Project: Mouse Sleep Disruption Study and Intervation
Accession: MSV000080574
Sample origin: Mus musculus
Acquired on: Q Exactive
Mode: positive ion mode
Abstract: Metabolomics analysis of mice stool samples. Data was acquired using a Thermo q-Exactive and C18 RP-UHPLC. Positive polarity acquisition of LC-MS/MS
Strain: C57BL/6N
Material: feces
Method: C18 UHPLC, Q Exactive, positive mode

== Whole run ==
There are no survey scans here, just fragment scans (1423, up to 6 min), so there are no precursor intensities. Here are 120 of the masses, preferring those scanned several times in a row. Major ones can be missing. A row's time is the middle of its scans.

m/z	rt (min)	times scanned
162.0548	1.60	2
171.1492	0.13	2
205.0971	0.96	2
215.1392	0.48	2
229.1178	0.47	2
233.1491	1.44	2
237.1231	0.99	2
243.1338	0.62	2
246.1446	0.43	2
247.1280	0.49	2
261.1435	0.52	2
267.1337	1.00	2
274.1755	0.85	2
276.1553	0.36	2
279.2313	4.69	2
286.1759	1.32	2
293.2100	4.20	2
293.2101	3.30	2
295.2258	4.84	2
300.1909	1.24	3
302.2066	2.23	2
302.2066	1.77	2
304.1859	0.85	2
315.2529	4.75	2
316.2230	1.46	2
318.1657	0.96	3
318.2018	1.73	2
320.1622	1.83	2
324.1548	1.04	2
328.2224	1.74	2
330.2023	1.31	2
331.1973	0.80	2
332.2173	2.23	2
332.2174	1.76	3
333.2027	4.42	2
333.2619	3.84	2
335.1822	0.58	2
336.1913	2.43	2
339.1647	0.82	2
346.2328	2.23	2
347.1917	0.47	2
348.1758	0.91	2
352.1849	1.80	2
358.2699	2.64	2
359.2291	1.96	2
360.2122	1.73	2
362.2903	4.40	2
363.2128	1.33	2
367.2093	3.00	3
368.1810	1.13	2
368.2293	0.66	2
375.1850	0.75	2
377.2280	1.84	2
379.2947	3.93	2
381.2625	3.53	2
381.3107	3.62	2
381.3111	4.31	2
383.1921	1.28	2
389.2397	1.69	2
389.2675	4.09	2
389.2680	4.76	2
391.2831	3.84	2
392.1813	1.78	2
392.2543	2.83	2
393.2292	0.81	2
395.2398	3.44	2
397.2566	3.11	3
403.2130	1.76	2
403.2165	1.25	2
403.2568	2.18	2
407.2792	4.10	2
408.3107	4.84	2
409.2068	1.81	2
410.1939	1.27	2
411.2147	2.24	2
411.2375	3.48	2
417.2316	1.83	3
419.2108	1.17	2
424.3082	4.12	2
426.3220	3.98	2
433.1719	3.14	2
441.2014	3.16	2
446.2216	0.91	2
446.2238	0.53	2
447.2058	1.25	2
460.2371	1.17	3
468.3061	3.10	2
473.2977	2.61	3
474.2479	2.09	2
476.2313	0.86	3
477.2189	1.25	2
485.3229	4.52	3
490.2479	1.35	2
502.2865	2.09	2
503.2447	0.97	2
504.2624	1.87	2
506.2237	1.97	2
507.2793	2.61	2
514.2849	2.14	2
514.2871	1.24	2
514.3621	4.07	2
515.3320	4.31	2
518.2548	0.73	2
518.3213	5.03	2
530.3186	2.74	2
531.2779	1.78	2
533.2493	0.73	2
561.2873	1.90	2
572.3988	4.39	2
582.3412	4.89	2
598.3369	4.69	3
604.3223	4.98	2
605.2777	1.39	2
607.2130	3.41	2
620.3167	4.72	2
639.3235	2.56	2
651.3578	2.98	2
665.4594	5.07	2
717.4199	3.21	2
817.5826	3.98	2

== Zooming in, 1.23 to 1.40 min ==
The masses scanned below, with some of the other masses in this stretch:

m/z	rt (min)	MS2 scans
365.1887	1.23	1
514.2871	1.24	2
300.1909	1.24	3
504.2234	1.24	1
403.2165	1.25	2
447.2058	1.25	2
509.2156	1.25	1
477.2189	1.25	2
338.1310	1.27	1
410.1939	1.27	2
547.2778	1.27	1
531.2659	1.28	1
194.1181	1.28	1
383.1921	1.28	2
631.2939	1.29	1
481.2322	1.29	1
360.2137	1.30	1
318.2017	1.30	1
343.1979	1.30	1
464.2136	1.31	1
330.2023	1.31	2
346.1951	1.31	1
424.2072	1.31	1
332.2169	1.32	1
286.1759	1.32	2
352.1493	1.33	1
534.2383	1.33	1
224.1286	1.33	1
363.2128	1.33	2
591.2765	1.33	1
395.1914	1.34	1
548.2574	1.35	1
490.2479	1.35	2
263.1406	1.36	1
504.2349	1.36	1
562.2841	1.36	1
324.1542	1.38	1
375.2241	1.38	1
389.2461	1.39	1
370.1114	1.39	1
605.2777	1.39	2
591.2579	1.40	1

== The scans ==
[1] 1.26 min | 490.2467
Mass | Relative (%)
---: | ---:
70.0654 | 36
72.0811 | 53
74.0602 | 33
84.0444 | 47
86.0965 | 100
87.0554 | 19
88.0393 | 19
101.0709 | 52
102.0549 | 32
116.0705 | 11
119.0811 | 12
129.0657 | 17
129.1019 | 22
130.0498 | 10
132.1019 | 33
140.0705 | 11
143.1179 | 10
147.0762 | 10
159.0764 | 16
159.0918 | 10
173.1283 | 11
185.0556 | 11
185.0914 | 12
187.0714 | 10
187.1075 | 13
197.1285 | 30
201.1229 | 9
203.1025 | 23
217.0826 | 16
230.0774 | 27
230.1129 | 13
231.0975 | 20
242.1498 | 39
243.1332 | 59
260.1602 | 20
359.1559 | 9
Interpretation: Ion formula probably C20H36N5O9+. Estimated probability 0.61.

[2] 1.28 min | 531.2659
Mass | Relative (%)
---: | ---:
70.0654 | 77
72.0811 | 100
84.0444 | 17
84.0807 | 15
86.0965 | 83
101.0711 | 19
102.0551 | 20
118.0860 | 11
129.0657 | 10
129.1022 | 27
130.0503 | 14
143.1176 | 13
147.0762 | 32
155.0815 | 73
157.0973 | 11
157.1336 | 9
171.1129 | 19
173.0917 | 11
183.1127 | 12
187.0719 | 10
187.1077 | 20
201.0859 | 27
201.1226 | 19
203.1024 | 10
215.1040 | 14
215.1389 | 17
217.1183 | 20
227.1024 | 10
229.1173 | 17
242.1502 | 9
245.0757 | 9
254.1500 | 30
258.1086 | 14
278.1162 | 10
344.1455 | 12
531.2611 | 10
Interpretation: By mass alone: 147.0762 C5H11N2O3+, 102.0551 C4H8NO2+, 86.0965 C5H12N+, 72.0811 C4H10N+, 70.0654 C4H8N+. Possible markers: 86.0965 (leucine or isoleucine immonium), 70.0654 (proline immonium).

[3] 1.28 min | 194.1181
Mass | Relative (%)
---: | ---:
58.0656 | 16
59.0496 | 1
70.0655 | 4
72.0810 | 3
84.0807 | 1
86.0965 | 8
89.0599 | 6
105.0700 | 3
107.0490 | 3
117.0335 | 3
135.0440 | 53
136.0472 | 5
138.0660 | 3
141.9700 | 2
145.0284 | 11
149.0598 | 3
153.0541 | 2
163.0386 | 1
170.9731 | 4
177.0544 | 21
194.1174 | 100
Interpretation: Losses from the precursor: C3H9N to 135.0440. Fragments: 135.0440 C8H7O2+, 86.0965 C5H12N+, 70.0655 C4H8N+, 58.0656 C3H8N+. Ion formula probably C11H16NO2+. Estimated probability 0.79.
Ranked candidates for C11H16NO2 [M]+:
  (4-carboxyphenyl)methyl-trimethylazanium, C[N+](C)(C)Cc1ccc(C(=O)O)cc1: 0.16
  other: 0.84

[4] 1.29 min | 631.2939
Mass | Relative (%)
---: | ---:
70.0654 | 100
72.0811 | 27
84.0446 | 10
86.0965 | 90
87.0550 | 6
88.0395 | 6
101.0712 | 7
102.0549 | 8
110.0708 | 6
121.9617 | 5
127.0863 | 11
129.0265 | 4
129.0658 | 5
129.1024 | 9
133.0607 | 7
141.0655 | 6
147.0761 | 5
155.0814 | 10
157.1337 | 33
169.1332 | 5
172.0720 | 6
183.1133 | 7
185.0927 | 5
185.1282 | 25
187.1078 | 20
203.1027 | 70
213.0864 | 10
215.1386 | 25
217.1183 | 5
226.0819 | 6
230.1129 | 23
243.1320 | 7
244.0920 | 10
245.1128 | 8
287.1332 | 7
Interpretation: By mass alone: 102.0549 C4H8NO2+, 86.0965 C5H12N+, 84.0446 C4H6NO+, 72.0811 C4H10N+, 70.0654 C4H8N+. Possible markers: 86.0965 (leucine or isoleucine immonium), 70.0654 (proline immonium).

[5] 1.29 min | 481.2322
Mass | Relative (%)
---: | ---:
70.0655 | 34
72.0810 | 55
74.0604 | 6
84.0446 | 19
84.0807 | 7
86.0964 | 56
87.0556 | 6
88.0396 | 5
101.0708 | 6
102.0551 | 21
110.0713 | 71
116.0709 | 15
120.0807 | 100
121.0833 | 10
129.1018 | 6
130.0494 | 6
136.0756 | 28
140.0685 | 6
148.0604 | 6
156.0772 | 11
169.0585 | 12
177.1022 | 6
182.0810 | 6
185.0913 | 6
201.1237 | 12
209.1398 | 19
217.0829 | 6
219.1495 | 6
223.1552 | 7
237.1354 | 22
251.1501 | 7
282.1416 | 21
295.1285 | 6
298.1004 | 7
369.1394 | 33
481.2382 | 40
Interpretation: Ion formula probably C22H33N4O8+. A better scan would help confirm this. Estimated probability 0.63.

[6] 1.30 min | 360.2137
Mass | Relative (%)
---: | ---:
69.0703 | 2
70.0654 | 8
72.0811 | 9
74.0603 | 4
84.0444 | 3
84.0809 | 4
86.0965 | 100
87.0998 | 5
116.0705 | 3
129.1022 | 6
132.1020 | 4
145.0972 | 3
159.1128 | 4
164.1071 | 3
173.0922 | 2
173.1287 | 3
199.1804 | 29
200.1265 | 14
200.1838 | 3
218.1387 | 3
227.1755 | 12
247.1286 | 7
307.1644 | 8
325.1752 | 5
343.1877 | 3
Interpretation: [M+H]+ of C16H29N3O6; a weak lead is Leu-Leu-Asp, CC(C)CC(N)C(=O)NC(CC(C)C)C(=O)NC(CC(=O)O)C(=O)O or something close to it. Estimated probability 0.51.
Ranked candidates for C16H29N3O6 [M+H]+:
  Leu-Leu-Asp, CC(C)CC(N)C(=O)NC(CC(C)C)C(=O)NC(CC(=O)O)C(=O)O: 0.30
  Leu-Ile-Asp, CCC(C)C(NC(=O)C(N)CC(C)C)C(=O)NC(CC(=O)O)C(=O)O: 0.07
  Ile-Leu-Asp, CCC(C)C(N)C(=O)NC(CC(C)C)C(=O)NC(CC(=O)O)C(=O)O: 0.05
  Ile-Ile-Asp, CCC(C)C(N)C(=O)NC(C(=O)NC(CC(=O)O)C(=O)O)C(C)CC: 0.05
  other: 0.53

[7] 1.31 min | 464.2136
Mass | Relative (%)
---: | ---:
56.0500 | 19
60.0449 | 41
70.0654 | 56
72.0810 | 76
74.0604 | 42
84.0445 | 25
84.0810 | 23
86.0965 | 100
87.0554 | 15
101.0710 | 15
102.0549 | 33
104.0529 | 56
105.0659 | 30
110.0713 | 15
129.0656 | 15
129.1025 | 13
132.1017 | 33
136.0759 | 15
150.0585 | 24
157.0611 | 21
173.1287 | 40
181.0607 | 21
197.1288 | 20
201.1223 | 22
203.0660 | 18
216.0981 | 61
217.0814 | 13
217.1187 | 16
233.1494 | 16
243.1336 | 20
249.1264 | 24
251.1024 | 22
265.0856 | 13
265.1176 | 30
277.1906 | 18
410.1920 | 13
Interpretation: By mass alone: 86.0965 C5H12N+, 74.0604 C3H8NO+, 72.0810 C4H10N+, 70.0654 C4H8N+, 60.0449 C2H6NO+. Possible markers: 86.0965 (leucine or isoleucine immonium), 70.0654 (proline immonium).

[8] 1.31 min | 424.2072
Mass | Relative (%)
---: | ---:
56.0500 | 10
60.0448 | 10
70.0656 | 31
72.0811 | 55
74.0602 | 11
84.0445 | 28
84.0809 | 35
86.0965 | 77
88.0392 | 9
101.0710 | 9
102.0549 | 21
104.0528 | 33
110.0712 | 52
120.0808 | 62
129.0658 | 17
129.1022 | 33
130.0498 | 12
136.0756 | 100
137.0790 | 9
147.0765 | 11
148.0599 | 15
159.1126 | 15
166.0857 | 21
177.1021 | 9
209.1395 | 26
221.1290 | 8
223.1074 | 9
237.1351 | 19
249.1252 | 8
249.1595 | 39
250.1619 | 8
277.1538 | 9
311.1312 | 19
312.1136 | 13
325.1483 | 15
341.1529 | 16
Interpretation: Peaks explained: 136.0756 C8H10NO+, 86.0965 C5H12N+. [M+H]+ of C20H29N3O7; a weak lead is Tyr-Leu-Glu, CC(C)CC(NC(=O)C(N)Cc1ccc(O)cc1)C(=O)NC(CCC(=O)O)C(=O)O or something close to it. Estimated probability 0.51.
Ranked candidates for C20H29N3O7 [M+H]+:
  Tyr-Leu-Glu, CC(C)CC(NC(=O)C(N)Cc1ccc(O)cc1)C(=O)NC(CCC(=O)O)C(=O)O: 0.09
  Leu-Tyr-Glu, CC(C)CC(N)C(=O)NC(Cc1ccc(O)cc1)C(=O)NC(CCC(=O)O)C(=O)O: 0.04
  Tyr-Ile-Glu, CCC(C)C(NC(=O)C(N)Cc1ccc(O)cc1)C(=O)NC(CCC(=O)O)C(=O)O: 0.04
  other: 0.83

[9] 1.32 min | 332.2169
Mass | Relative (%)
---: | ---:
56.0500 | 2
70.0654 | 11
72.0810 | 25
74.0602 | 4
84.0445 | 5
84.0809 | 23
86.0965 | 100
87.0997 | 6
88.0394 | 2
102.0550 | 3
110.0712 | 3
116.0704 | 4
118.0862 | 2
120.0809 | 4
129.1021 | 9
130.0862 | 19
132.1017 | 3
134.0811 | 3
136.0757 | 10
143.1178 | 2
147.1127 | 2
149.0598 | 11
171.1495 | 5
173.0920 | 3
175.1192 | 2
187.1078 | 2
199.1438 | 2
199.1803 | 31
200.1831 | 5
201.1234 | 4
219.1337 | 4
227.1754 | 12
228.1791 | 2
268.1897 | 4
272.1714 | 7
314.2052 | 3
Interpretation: Fragment formulas: 199.1803 C11H23N2O+, 86.0965 C5H12N+, 72.0810 C4H10N+. Likely formula C15H29N3O5 ([M+H]+, ion C15H30N3O5+). Estimated probability 0.96.
Ranked candidates for C15H29N3O5 [M+H]+:
  Leu-Leu-Ser, CC(C)CC(N)C(=O)NC(CC(C)C)C(=O)NC(CO)C(=O)O: 0.15
  Ile-Leu-Ser, CCC(C)C(N)C(=O)NC(CC(C)C)C(=O)NC(CO)C(=O)O: 0.07
  Leu-Ile-Ser, CCC(C)C(NC(=O)C(N)CC(C)C)C(=O)NC(CO)C(=O)O: 0.06
  other: 0.72

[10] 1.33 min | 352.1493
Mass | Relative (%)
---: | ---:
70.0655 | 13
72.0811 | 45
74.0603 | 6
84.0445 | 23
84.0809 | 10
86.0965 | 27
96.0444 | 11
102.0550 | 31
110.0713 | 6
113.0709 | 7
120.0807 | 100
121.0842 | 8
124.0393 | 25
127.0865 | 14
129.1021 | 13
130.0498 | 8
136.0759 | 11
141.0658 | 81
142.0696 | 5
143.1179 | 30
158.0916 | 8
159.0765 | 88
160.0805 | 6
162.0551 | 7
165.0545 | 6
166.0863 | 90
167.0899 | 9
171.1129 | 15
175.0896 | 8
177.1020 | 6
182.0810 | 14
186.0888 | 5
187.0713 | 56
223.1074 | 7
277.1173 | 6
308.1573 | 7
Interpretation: Fragments: 166.0863 C9H12NO2+, 159.0765 C6H11N2O3+, 141.0658 C6H9N2O2+. [M+H]+ of C16H21N3O6; a weak lead is Gly-Glu-Phe, NCC(=O)NC(CCC(=O)O)C(=O)NC(Cc1ccccc1)C(=O)O or something close to it. Estimated probability 0.65.

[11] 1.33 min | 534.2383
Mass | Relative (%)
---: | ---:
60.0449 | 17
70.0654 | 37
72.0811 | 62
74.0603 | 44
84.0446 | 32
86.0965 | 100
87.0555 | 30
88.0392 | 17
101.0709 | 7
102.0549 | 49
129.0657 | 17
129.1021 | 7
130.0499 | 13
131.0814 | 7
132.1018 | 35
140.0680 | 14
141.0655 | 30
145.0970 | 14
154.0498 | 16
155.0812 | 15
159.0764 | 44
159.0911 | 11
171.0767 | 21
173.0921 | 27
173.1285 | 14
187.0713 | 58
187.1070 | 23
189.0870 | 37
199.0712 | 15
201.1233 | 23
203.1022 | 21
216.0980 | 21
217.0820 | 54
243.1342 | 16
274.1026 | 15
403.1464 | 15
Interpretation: Likely formula C21H35N5O11 ([M+H]+, ion C21H36N5O11+). Estimated probability 0.86.

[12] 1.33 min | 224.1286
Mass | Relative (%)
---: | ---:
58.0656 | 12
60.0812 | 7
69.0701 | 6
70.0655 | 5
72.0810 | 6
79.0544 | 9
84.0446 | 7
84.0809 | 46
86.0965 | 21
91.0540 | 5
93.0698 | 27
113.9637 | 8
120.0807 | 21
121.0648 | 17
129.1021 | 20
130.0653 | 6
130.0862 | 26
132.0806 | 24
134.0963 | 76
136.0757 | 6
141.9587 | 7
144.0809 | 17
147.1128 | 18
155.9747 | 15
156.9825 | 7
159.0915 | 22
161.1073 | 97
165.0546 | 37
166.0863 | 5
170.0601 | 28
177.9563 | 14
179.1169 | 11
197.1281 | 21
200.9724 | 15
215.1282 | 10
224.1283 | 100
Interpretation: Losses from the precursor: C3H9N to 165.0546. Ion formula probably C12H18NO3+. A better scan would help confirm this. Estimated probability 0.83.

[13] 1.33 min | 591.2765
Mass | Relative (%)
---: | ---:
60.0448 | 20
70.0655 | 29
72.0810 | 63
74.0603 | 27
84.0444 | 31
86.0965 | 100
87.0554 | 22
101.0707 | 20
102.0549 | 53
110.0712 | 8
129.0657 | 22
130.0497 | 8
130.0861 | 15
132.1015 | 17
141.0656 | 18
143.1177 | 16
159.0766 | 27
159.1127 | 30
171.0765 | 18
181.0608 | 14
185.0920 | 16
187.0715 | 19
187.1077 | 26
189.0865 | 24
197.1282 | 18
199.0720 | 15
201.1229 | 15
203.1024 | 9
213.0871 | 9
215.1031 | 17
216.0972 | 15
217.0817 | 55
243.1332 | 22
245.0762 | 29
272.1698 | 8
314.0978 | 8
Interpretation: By mass alone: 102.0549 C4H8NO2+, 86.0965 C5H12N+, 84.0444 C4H6NO+, 72.0810 C4H10N+, 70.0655 C4H8N+. Possible markers: 86.0965 (leucine or isoleucine immonium), 84.0444 (glutamate or glutamine fragment), 70.0655 (proline immonium).

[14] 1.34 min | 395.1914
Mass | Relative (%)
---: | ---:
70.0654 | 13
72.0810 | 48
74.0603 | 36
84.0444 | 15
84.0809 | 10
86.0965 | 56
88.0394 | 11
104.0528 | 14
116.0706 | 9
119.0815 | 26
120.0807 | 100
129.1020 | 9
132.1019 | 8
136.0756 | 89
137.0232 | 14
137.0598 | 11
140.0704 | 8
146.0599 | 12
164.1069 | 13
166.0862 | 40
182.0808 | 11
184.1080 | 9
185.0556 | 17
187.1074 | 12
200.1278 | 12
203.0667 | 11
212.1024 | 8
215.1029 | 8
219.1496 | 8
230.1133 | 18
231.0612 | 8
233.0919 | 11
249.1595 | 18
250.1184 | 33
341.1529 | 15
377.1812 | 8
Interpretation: [M+H]+ of C18H26N4O6; a weak lead is Gln-Thr-Phe, CC(O)C(NC(=O)C(N)CCC(N)=O)C(=O)NC(Cc1ccccc1)C(=O)O or something close to it. A better scan would help confirm this. Estimated probability 0.56.

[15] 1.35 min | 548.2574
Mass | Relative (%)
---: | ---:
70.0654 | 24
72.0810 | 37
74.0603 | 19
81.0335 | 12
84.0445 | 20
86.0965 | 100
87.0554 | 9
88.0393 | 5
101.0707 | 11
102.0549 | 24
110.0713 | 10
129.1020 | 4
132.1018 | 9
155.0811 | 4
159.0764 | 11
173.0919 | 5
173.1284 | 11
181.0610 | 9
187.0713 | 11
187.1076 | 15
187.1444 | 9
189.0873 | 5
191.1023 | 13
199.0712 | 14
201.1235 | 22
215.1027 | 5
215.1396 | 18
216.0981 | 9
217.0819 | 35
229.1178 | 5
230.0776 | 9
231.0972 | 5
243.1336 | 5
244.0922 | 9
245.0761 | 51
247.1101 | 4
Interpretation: Likely formula C22H37N5O11 ([M+H]+, ion C22H38N5O11+). Estimated probability 0.76.

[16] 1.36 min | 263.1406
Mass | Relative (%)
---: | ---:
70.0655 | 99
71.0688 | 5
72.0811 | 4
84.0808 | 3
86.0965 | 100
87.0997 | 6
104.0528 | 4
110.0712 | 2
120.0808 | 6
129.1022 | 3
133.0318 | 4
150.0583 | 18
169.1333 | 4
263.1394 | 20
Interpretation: Likely formula C11H22N2O3S ([M+H]+, ion C11H23N2O3S+). Estimated probability 0.94.
Ranked candidates for C11H22N2O3S [M+H]+:
  Leu-met, CSCCC(NC(=O)C(N)CC(C)C)C(=O)O: 0.17
  H-Ile-Met-OH, CCC(C)C(N)C(=O)NC(CCSC)C(=O)O: 0.07
  other: 0.76

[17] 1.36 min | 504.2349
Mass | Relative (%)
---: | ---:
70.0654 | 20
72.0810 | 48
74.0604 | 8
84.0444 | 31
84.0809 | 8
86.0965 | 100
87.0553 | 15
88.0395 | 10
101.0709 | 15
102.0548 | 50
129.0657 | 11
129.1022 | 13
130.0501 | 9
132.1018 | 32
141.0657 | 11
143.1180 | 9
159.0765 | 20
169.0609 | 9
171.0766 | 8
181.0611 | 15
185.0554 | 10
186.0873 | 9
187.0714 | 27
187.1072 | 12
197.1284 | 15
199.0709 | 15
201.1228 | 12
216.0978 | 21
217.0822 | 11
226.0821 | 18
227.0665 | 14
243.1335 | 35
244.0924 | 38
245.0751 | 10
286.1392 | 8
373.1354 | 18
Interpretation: By mass alone: 102.0548 C4H8NO2+, 86.0965 C5H12N+, 84.0444 C4H6NO+, 72.0810 C4H10N+, 70.0654 C4H8N+. Possible markers: 86.0965 (leucine or isoleucine immonium), 84.0444 (glutamate or glutamine fragment), 70.0654 (proline immonium).

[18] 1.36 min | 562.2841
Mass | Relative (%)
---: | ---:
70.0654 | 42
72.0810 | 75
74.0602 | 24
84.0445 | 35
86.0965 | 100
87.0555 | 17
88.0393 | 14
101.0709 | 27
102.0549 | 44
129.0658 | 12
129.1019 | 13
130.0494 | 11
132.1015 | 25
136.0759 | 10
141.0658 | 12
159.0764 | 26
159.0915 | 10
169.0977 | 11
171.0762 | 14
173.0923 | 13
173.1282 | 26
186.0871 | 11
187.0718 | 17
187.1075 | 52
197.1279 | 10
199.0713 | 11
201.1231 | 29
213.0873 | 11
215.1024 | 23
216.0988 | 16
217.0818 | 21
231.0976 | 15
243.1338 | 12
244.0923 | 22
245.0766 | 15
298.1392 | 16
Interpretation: By mass alone: 102.0549 C4H8NO2+, 86.0965 C5H12N+, 84.0445 C4H6NO+, 72.0810 C4H10N+, 70.0654 C4H8N+. Possible markers: 86.0965 (leucine or isoleucine immonium), 84.0445 (glutamate or glutamine fragment), 70.0654 (proline immonium).

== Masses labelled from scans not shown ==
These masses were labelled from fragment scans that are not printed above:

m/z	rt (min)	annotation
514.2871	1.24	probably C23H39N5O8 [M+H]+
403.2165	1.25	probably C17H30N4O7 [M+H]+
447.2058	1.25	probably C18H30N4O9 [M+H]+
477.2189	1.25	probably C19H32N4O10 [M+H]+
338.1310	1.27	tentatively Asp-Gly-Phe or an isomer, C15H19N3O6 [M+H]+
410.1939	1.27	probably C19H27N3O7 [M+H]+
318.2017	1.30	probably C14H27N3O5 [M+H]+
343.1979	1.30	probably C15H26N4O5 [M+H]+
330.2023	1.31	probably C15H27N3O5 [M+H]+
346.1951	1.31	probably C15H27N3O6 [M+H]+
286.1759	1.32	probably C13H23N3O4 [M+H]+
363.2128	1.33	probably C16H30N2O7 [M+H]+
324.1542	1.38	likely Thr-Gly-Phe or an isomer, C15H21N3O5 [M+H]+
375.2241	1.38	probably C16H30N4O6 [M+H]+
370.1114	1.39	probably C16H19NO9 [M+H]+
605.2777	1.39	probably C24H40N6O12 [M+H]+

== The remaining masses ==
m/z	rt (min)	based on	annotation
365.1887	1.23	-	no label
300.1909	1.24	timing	probably [M+H-H2O]+ of the molecule that gives 318.2017 (C14H27N3O5)
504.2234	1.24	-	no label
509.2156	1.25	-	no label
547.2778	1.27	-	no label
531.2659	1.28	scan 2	no label
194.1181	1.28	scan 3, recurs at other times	tentatively C11H16NO2+ (perhaps background, or a peak's tail)
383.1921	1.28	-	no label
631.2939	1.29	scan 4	no label
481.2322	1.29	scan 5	tentatively C22H33N4O8+
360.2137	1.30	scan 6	tentatively Leu-Leu-Asp or an isomer, C16H29N3O6 [M+H]+
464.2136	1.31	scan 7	no label
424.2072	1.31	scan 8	tentatively Tyr-Leu-Glu or an isomer, C20H29N3O7 [M+H]+
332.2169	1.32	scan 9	probably C15H29N3O5 [M+H]+
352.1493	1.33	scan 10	tentatively Gly-Glu-Phe or an isomer, C16H21N3O6 [M+H]+
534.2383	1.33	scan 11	probably C21H35N5O11 [M+H]+
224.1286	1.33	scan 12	tentatively C12H18NO3+
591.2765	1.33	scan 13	no label
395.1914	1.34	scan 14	tentatively Gln-Thr-Phe or an isomer, C18H26N4O6 [M+H]+
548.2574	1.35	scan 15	probably C22H37N5O11 [M+H]+
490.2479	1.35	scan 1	tentatively C20H36N5O9+
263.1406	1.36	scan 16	probably C11H22N2O3S [M+H]+
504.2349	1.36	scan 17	no label
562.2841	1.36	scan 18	no label
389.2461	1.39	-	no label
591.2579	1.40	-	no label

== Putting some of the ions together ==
- At 1.30 min, 2 masses probably come from one molecule, C14H27N3O5: 318.2017 [M+H]+ and 300.1909 [M+H-H2O]+.